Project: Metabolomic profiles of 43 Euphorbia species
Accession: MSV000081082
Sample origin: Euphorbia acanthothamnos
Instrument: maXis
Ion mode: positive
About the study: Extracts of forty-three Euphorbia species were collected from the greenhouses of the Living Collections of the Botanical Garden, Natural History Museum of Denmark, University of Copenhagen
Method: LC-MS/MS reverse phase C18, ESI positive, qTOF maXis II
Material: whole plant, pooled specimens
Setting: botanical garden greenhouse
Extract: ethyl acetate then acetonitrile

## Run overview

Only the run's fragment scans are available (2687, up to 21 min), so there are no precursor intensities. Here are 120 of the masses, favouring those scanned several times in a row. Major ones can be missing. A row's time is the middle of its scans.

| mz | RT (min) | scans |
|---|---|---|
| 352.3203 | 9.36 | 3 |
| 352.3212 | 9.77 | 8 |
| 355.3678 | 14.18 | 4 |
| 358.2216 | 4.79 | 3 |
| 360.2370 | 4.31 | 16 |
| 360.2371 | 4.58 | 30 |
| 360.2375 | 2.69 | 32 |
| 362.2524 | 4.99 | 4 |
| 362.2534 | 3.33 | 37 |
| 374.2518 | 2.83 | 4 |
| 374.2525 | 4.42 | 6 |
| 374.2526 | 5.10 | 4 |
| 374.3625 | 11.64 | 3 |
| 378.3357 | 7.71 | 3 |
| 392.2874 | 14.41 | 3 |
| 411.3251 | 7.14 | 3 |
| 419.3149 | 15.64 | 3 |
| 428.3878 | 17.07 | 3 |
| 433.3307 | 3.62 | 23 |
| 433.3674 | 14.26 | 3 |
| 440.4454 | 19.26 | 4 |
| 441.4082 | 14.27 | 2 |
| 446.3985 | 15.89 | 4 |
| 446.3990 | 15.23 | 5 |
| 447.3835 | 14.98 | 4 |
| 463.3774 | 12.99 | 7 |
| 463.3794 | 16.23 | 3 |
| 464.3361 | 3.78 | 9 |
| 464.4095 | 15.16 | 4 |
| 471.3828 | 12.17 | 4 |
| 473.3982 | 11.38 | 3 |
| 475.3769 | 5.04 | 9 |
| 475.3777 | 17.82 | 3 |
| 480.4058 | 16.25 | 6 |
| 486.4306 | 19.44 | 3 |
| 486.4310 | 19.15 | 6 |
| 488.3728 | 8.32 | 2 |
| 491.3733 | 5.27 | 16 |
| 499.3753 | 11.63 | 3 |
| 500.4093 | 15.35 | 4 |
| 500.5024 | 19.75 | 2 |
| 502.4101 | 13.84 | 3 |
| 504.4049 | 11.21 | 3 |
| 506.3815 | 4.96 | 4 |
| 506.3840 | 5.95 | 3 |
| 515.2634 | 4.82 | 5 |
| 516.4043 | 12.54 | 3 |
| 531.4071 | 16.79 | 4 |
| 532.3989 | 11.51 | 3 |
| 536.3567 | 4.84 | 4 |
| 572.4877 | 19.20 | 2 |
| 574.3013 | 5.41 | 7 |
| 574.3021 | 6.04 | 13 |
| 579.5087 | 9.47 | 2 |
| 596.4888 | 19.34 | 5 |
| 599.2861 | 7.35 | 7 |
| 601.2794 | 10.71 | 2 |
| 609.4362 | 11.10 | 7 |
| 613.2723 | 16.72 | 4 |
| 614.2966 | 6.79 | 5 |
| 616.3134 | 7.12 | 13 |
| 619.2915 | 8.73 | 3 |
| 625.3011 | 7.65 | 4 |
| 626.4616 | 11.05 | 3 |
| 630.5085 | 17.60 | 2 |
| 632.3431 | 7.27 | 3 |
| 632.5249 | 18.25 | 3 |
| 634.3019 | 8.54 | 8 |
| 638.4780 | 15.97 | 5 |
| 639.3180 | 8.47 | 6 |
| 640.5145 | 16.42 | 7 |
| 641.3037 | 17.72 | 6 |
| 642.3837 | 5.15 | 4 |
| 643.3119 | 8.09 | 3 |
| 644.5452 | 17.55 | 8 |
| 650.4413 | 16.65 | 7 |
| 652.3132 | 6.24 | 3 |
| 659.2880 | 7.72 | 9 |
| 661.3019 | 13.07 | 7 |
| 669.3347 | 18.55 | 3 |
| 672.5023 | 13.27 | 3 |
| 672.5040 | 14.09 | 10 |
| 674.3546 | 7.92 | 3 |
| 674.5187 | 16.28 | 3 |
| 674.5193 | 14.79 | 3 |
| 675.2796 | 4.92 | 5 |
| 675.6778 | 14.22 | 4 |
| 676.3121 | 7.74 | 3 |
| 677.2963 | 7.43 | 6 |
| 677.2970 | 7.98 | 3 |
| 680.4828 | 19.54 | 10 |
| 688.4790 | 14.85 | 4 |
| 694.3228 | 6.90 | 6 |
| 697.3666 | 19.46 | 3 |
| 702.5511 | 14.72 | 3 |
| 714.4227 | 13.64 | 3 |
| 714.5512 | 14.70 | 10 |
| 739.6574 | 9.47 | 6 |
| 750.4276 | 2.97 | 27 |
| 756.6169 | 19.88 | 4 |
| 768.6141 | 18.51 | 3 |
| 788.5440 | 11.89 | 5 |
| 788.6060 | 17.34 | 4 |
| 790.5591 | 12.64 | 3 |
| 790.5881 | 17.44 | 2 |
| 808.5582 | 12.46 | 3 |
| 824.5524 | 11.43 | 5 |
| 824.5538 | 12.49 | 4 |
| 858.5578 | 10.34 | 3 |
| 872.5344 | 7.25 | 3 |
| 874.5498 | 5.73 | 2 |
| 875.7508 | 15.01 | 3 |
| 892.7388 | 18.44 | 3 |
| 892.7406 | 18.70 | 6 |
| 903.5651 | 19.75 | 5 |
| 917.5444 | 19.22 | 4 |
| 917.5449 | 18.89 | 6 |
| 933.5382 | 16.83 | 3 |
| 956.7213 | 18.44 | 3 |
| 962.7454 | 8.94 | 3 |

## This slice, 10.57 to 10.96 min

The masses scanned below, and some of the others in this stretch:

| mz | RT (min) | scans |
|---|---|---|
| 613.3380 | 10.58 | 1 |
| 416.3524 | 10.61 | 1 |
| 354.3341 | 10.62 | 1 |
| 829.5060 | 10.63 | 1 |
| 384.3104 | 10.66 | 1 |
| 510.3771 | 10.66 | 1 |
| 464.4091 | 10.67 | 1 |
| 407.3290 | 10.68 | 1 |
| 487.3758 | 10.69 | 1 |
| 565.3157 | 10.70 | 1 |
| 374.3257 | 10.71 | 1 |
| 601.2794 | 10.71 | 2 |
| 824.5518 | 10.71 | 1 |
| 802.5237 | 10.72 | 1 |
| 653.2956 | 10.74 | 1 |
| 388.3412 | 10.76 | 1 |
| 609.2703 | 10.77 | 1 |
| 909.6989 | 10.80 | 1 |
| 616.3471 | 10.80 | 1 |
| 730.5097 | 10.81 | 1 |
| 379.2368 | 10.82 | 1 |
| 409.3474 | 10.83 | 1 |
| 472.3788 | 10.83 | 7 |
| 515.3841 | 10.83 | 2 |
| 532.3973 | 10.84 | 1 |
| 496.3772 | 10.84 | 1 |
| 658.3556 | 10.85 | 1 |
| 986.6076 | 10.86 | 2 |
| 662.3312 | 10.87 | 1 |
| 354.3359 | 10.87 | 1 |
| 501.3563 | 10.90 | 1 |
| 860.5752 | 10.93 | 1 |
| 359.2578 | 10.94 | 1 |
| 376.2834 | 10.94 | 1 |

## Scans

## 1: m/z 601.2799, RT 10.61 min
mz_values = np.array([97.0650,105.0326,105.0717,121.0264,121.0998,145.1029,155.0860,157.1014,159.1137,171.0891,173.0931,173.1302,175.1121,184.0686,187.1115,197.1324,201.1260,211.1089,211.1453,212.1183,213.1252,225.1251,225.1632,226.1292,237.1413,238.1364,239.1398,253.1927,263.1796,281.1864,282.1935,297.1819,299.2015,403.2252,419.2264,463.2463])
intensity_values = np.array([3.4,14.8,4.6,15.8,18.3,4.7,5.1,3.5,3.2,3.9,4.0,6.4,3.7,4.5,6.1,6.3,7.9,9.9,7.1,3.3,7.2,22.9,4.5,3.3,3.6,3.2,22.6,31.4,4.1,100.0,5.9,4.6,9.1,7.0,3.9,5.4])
Best ion formula, uncertain: C36H41O8+. This spectrum alone may not be enough to confirm it. Some main peaks are unassigned, so the spectrum may be mixed.

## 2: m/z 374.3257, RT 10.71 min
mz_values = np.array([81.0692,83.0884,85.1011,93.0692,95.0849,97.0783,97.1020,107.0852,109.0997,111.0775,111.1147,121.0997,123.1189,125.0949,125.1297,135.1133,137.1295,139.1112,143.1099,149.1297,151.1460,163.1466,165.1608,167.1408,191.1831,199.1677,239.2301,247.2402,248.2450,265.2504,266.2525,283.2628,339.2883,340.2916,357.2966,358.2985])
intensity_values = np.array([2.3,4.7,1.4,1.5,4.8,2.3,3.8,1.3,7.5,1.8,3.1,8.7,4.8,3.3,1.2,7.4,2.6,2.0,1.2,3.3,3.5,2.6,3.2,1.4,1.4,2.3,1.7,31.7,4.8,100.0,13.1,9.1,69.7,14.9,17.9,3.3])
[M+NH4]+ of MG 18:1, C21H40O4.
Peak formulas, by exact mass:
- m/z 95.0849 C7H11+
- m/z 109.0997 C8H13+
- m/z 247.2402 C18H31+
- m/z 265.2504 C18H33O+
- m/z 339.2883 C21H39O3+ (H2O + NH3 lost)
- m/z 357.2966 C21H41O4+ (NH3 lost)

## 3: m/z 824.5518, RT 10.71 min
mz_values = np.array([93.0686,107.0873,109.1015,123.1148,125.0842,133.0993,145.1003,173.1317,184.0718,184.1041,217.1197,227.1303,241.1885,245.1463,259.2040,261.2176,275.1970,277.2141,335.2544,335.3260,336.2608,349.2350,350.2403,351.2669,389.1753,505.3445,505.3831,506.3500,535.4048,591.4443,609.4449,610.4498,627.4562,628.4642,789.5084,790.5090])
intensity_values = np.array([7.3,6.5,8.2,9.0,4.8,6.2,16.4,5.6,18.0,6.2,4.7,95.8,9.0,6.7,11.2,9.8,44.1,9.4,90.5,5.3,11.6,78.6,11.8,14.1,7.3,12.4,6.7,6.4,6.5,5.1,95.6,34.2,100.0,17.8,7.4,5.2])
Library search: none. Formula: undetermined. Low-mass fragments fit 173.1317 C13H17+, 145.1003 C11H13+, 93.0686 C7H9+.

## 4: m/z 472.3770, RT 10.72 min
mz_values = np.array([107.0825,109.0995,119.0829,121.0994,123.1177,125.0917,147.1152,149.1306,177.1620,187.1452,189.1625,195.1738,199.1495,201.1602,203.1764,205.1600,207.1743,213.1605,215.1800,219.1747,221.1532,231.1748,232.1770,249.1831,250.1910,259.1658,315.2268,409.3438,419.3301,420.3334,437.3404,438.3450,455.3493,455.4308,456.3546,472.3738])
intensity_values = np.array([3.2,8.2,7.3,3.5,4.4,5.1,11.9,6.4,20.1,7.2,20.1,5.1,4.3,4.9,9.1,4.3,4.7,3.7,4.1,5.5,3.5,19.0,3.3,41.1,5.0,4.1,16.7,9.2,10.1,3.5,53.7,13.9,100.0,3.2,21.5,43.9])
The ion is C30H50NO3+.
Peak formulas, by exact mass:
- m/z 109.0995 C8H13+
- m/z 147.1152 C11H15+
- m/z 149.1306 C11H17+
- m/z 177.1620 C13H21+
- m/z 189.1625 C14H21+
- m/z 195.1738 C13H23O+
- m/z 249.1831 C16H25O2+
- m/z 409.3438 C29H45O+ (CH5NO2 lost)
- m/z 419.3301 C30H43O+ (2 H2O + NH3 lost)
- m/z 437.3404 C30H45O2+ (H2O + NH3 lost)
- m/z 455.3493 C30H47O3+ (NH3 lost)
- m/z 472.3738 precursor

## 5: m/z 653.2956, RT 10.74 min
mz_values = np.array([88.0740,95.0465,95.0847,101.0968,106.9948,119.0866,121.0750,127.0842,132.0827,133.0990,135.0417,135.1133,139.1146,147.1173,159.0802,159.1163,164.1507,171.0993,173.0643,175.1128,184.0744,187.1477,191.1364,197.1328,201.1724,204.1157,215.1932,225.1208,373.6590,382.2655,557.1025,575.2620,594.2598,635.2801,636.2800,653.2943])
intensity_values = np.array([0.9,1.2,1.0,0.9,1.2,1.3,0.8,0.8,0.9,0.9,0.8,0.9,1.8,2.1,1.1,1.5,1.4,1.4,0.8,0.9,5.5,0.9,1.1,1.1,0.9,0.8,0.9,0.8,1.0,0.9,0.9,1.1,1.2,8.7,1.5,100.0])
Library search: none. Formula: undetermined. Precursor loses H2O to 635.2801. Low-mass fragments fit 159.1163 C12H15+, 121.0750 C7H9N2+, 95.0847 C7H11+.

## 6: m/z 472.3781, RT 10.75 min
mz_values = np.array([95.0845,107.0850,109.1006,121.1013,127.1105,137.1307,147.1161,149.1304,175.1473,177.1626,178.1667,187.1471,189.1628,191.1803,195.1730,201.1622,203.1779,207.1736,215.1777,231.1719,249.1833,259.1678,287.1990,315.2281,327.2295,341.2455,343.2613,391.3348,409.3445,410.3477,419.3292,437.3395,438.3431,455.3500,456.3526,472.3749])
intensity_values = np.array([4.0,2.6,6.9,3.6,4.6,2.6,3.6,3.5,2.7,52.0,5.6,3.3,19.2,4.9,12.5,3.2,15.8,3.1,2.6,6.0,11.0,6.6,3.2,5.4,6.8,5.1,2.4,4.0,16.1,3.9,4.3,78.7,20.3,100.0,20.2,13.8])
The ion is C30H50NO3+.
Peak formulas, by exact mass:
- m/z 109.1006 C8H13+
- m/z 127.1105 C8H15O+
- m/z 177.1626 C13H21+
- m/z 189.1628 C14H21+
- m/z 195.1730 C13H23O+
- m/z 203.1779 C15H23+
- m/z 231.1719 C16H23O+
- m/z 249.1833 C16H25O2+
- m/z 259.1678 C17H23O2+
- m/z 327.2295 C22H31O2+
- m/z 341.2455 C23H33O2+
- m/z 391.3348 C29H43+
- m/z 409.3445 C29H45O+ (CH5NO2 lost)
- m/z 419.3292 C30H43O+ (2 H2O + NH3 lost)
- m/z 437.3395 C30H45O2+ (H2O + NH3 lost)
- m/z 455.3500 C30H47O3+ (NH3 lost)
- m/z 472.3749 precursor

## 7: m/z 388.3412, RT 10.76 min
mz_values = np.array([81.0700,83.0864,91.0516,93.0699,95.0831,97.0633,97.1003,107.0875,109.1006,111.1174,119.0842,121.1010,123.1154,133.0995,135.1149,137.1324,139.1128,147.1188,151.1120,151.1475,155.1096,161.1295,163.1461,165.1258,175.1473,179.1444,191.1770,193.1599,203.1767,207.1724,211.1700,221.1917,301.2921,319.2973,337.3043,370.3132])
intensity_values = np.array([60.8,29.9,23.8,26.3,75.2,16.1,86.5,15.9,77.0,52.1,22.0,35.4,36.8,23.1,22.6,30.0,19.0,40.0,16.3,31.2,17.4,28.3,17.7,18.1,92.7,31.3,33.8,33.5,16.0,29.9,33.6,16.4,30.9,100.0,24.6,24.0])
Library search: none. Formula candidates: C22H46NO4+ 0.57. Assuming C22H46NO4+: peaks explained: 207.1724 C14H23O+, 175.1473 C13H19+, 165.1258 C11H17O+, 163.1461 C12H19+, 151.1475 C11H19+, 137.1324 C10H17+, 133.0995 C10H13+, 123.1154 C9H15+, 119.0842 C9H11+, 109.1006 C8H13+, 97.1003 C7H13+, 97.0633 C6H9O+, 93.0699 C7H9+, 81.0700 C6H9+.

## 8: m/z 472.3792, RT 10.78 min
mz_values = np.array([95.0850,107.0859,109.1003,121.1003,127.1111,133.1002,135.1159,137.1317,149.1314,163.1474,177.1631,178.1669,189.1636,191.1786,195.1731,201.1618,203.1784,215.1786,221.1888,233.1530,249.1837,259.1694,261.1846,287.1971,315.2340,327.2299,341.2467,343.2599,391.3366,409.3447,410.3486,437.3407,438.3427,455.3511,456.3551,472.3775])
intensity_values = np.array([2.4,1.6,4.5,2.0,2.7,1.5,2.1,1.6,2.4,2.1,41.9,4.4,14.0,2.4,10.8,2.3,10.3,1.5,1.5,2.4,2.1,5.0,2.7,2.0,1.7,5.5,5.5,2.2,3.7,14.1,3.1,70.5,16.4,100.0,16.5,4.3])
Likely formula C30H46O3 ([M+NH4]+, ion C30H50NO3+).
Peak formulas, by exact mass:
- m/z 109.1003 C8H13+
- m/z 177.1631 C13H21+
- m/z 195.1731 C13H23O+
- m/z 203.1784 C15H23+
- m/z 327.2299 C22H31O2+
- m/z 341.2467 C23H33O2+
- m/z 409.3447 C29H45O+ (CH5NO2 lost)
- m/z 455.3511 C30H47O3+ (NH3 lost)
- m/z 472.3775 precursor

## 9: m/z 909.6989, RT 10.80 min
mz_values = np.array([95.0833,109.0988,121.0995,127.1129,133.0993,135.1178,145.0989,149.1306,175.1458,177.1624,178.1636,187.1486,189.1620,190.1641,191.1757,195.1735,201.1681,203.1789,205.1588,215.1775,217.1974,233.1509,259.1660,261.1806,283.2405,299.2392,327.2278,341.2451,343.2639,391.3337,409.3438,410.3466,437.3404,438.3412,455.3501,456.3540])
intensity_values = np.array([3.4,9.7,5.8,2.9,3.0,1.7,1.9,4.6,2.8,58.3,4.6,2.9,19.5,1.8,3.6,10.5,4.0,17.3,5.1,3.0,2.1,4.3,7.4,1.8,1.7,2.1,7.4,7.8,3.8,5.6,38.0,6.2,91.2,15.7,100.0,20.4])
The ion is C60H93O6+. Class: Prenol lipids.
Peak formulas, by exact mass:
- m/z 149.1306 C11H17+
- m/z 177.1624 C13H21+
- m/z 189.1620 C14H21+
- m/z 195.1735 C13H23O+
- m/z 203.1789 C15H23+
- m/z 341.2451 C23H33O2+
- m/z 391.3337 C29H43+
- m/z 409.3438 C29H45O+
- m/z 437.3404 C30H45O2+
- m/z 455.3501 C30H47O3+

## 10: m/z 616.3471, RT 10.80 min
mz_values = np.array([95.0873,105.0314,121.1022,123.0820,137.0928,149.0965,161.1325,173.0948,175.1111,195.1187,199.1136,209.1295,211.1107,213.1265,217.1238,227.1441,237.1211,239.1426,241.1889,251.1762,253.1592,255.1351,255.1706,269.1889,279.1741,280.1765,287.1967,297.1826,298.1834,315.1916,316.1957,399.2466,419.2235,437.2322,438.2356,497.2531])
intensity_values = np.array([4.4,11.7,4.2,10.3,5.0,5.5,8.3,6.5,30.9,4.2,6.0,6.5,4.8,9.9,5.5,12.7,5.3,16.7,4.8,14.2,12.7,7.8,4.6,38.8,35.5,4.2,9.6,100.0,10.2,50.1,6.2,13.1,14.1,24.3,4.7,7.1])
Best ion formula, uncertain: C34H50NO9+.
Peak formulas, by exact mass:
- m/z 173.0948 C12H13O+
- m/z 175.1111 C12H15O+
- m/z 211.1107 C15H15O+
- m/z 213.1265 C15H17O+
- m/z 239.1426 C17H19O+
- m/z 269.1889 C19H25O+
- m/z 297.1826 C20H25O2+
- m/z 419.2235 C20H35O9+

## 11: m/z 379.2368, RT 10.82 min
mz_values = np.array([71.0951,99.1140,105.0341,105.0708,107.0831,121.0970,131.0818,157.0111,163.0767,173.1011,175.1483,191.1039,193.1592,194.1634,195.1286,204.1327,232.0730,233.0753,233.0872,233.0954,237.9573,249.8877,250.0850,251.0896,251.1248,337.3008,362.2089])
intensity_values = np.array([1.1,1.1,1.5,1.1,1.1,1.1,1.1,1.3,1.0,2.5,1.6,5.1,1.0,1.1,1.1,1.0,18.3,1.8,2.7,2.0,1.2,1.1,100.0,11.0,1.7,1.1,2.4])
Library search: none. Formula candidates: C24H31N2O2+ 0.41.

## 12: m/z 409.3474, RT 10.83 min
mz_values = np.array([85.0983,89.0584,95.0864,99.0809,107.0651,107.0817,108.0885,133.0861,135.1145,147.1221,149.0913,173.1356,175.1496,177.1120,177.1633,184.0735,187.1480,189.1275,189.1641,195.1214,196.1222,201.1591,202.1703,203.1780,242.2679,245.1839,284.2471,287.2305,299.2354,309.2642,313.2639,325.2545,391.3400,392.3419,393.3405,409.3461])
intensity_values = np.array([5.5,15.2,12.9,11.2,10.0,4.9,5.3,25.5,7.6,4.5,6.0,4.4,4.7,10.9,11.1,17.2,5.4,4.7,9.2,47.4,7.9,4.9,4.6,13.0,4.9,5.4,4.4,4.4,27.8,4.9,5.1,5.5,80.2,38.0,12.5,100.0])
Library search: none. Formula: undetermined. Low-mass fragments fit 149.0913 C5H13N2O3+, 89.0584 C4H9O2+. Possible markers: 89.0584 (polyethylene glycol unit).

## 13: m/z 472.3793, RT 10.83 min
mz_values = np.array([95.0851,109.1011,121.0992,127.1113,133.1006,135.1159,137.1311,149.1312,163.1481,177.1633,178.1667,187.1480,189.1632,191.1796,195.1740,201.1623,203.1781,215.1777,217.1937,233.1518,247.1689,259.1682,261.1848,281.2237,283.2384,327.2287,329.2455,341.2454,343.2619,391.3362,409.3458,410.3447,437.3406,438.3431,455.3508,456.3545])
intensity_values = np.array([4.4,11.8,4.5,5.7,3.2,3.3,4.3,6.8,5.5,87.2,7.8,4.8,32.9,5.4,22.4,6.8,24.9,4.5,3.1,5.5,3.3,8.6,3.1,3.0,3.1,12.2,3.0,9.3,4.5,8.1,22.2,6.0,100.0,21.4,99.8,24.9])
Likely formula C30H46O3 ([M+NH4]+, ion C30H50NO3+).
Peak formulas, by exact mass:
- m/z 95.0851 C7H11+
- m/z 109.1011 C8H13+
- m/z 127.1113 C8H15O+
- m/z 137.1311 C10H17+
- m/z 149.1312 C11H17+
- m/z 177.1633 C13H21+
- m/z 189.1632 C14H21+
- m/z 195.1740 C13H23O+
- m/z 201.1623 C15H21+
- m/z 203.1781 C15H23+
- m/z 215.1777 C16H23+
- m/z 233.1518 C15H21O2+
- m/z 259.1682 C17H23O2+
- m/z 327.2287 C22H31O2+
- m/z 341.2454 C23H33O2+
- m/z 343.2619 C23H35O2+
- m/z 455.3508 C30H47O3+ (NH3 lost)

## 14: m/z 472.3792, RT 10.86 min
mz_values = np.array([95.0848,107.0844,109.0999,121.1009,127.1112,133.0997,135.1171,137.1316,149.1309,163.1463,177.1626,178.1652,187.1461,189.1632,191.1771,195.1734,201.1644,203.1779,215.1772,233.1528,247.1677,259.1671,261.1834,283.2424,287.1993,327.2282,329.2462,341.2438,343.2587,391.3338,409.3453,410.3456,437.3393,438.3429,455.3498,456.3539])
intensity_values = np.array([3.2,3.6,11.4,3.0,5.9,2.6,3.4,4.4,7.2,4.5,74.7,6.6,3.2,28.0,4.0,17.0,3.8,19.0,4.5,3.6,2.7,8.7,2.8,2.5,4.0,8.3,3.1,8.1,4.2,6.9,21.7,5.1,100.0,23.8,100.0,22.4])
Likely formula C30H46O3 ([M+NH4]+, ion C30H50NO3+).
Peak formulas, by exact mass:
- m/z 109.0999 C8H13+
- m/z 127.1112 C8H15O+
- m/z 137.1316 C10H17+
- m/z 149.1309 C11H17+
- m/z 163.1463 C12H19+
- m/z 177.1626 C13H21+
- m/z 189.1632 C14H21+
- m/z 195.1734 C13H23O+
- m/z 203.1779 C15H23+
- m/z 215.1772 C16H23+
- m/z 259.1671 C17H23O2+
- m/z 341.2438 C23H33O2+
- m/z 391.3338 C29H43+
- m/z 409.3453 C29H45O+ (CH5NO2 lost)
- m/z 437.3393 C30H45O2+ (H2O + NH3 lost)
- m/z 455.3498 C30H47O3+ (NH3 lost)

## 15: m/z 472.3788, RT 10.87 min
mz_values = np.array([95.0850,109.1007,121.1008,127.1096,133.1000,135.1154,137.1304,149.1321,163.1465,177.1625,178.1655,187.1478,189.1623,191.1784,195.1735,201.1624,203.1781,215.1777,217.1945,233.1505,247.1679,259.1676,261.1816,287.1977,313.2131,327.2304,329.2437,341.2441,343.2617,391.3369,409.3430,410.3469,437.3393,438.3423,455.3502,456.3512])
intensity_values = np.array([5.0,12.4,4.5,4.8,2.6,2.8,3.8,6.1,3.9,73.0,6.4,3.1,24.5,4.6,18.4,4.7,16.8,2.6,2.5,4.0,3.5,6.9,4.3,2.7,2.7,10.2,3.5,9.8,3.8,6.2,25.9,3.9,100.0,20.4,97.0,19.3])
Likely formula C30H46O3 ([M+NH4]+, ion C30H50NO3+).
Peak formulas, by exact mass:
- m/z 95.0850 C7H11+
- m/z 109.1007 C8H13+
- m/z 149.1321 C11H17+
- m/z 177.1625 C13H21+
- m/z 189.1623 C14H21+
- m/z 191.1784 C14H23+
- m/z 195.1735 C13H23O+
- m/z 201.1624 C15H21+
- m/z 203.1781 C15H23+
- m/z 259.1676 C17H23O2+
- m/z 327.2304 C22H31O2+
- m/z 341.2441 C23H33O2+
- m/z 409.3430 C29H45O+ (CH5NO2 lost)
- m/z 437.3393 C30H45O2+ (H2O + NH3 lost)
- m/z 455.3502 C30H47O3+ (NH3 lost)

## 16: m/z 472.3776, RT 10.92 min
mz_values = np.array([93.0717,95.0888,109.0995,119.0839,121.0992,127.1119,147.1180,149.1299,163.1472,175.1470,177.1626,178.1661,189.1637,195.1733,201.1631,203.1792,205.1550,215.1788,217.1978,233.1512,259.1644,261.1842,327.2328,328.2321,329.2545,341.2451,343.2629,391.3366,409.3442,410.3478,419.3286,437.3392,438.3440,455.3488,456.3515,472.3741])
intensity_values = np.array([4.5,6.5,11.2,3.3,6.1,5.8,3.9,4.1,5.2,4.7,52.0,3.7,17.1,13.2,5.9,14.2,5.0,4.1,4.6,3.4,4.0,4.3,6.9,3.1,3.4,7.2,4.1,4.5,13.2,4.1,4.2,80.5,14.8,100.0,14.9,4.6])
Likely formula C30H46O3 ([M+NH4]+, ion C30H50NO3+).
Peak formulas, by exact mass:
- m/z 109.0995 C8H13+
- m/z 127.1119 C8H15O+
- m/z 163.1472 C12H19+
- m/z 175.1470 C13H19+
- m/z 177.1626 C13H21+
- m/z 195.1733 C13H23O+
- m/z 201.1631 C15H21+
- m/z 215.1788 C16H23+
- m/z 261.1842 C17H25O2+
- m/z 341.2451 C23H33O2+
- m/z 409.3442 C29H45O+ (CH5NO2 lost)
- m/z 419.3286 C30H43O+ (2 H2O + NH3 lost)
- m/z 437.3392 C30H45O2+ (H2O + NH3 lost)
- m/z 455.3488 C30H47O3+ (NH3 lost)
- m/z 472.3741 precursor

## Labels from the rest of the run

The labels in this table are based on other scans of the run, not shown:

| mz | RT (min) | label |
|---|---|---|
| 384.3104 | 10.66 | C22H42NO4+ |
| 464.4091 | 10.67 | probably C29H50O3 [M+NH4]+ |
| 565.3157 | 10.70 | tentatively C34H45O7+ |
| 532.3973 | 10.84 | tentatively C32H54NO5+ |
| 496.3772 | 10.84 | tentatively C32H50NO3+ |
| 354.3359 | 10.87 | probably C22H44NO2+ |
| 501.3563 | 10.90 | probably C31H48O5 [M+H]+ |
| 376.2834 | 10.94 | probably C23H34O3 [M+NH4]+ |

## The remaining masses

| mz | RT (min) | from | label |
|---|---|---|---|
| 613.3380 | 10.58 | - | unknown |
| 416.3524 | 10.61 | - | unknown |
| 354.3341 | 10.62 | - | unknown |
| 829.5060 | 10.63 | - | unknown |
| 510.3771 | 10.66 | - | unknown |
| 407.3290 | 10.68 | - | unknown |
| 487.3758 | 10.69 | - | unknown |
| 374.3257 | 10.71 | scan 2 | MG 18:1, C21H40O4 [M+NH4]+ |
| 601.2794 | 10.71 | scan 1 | tentatively C36H41O8+ (the spectrum may be mixed) |
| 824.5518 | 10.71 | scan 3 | unknown |
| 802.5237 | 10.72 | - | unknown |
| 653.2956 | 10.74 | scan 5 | unknown |
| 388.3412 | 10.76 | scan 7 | unknown |
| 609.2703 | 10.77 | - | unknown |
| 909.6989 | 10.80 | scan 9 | C60H93O6+ |
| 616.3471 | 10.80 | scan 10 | tentatively C34H50NO9+ |
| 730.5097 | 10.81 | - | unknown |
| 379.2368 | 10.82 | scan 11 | unknown |
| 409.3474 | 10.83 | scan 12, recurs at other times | unknown (perhaps background, or a peak's tail) |
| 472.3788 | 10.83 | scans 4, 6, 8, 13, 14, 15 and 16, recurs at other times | probably C30H46O3 [M+NH4]+ (perhaps background, or a peak's tail) |
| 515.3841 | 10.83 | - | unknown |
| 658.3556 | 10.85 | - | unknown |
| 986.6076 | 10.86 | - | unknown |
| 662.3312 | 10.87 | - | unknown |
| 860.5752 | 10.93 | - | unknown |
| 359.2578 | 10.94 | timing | probably [M+H]+ of the molecule that gives 376.2834 (C23H34O3) |

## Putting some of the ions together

- At 10.94 min, 2 masses probably come from one molecule, C23H34O3: 376.2834 [M+NH4]+ and 359.2578 [M+H]+.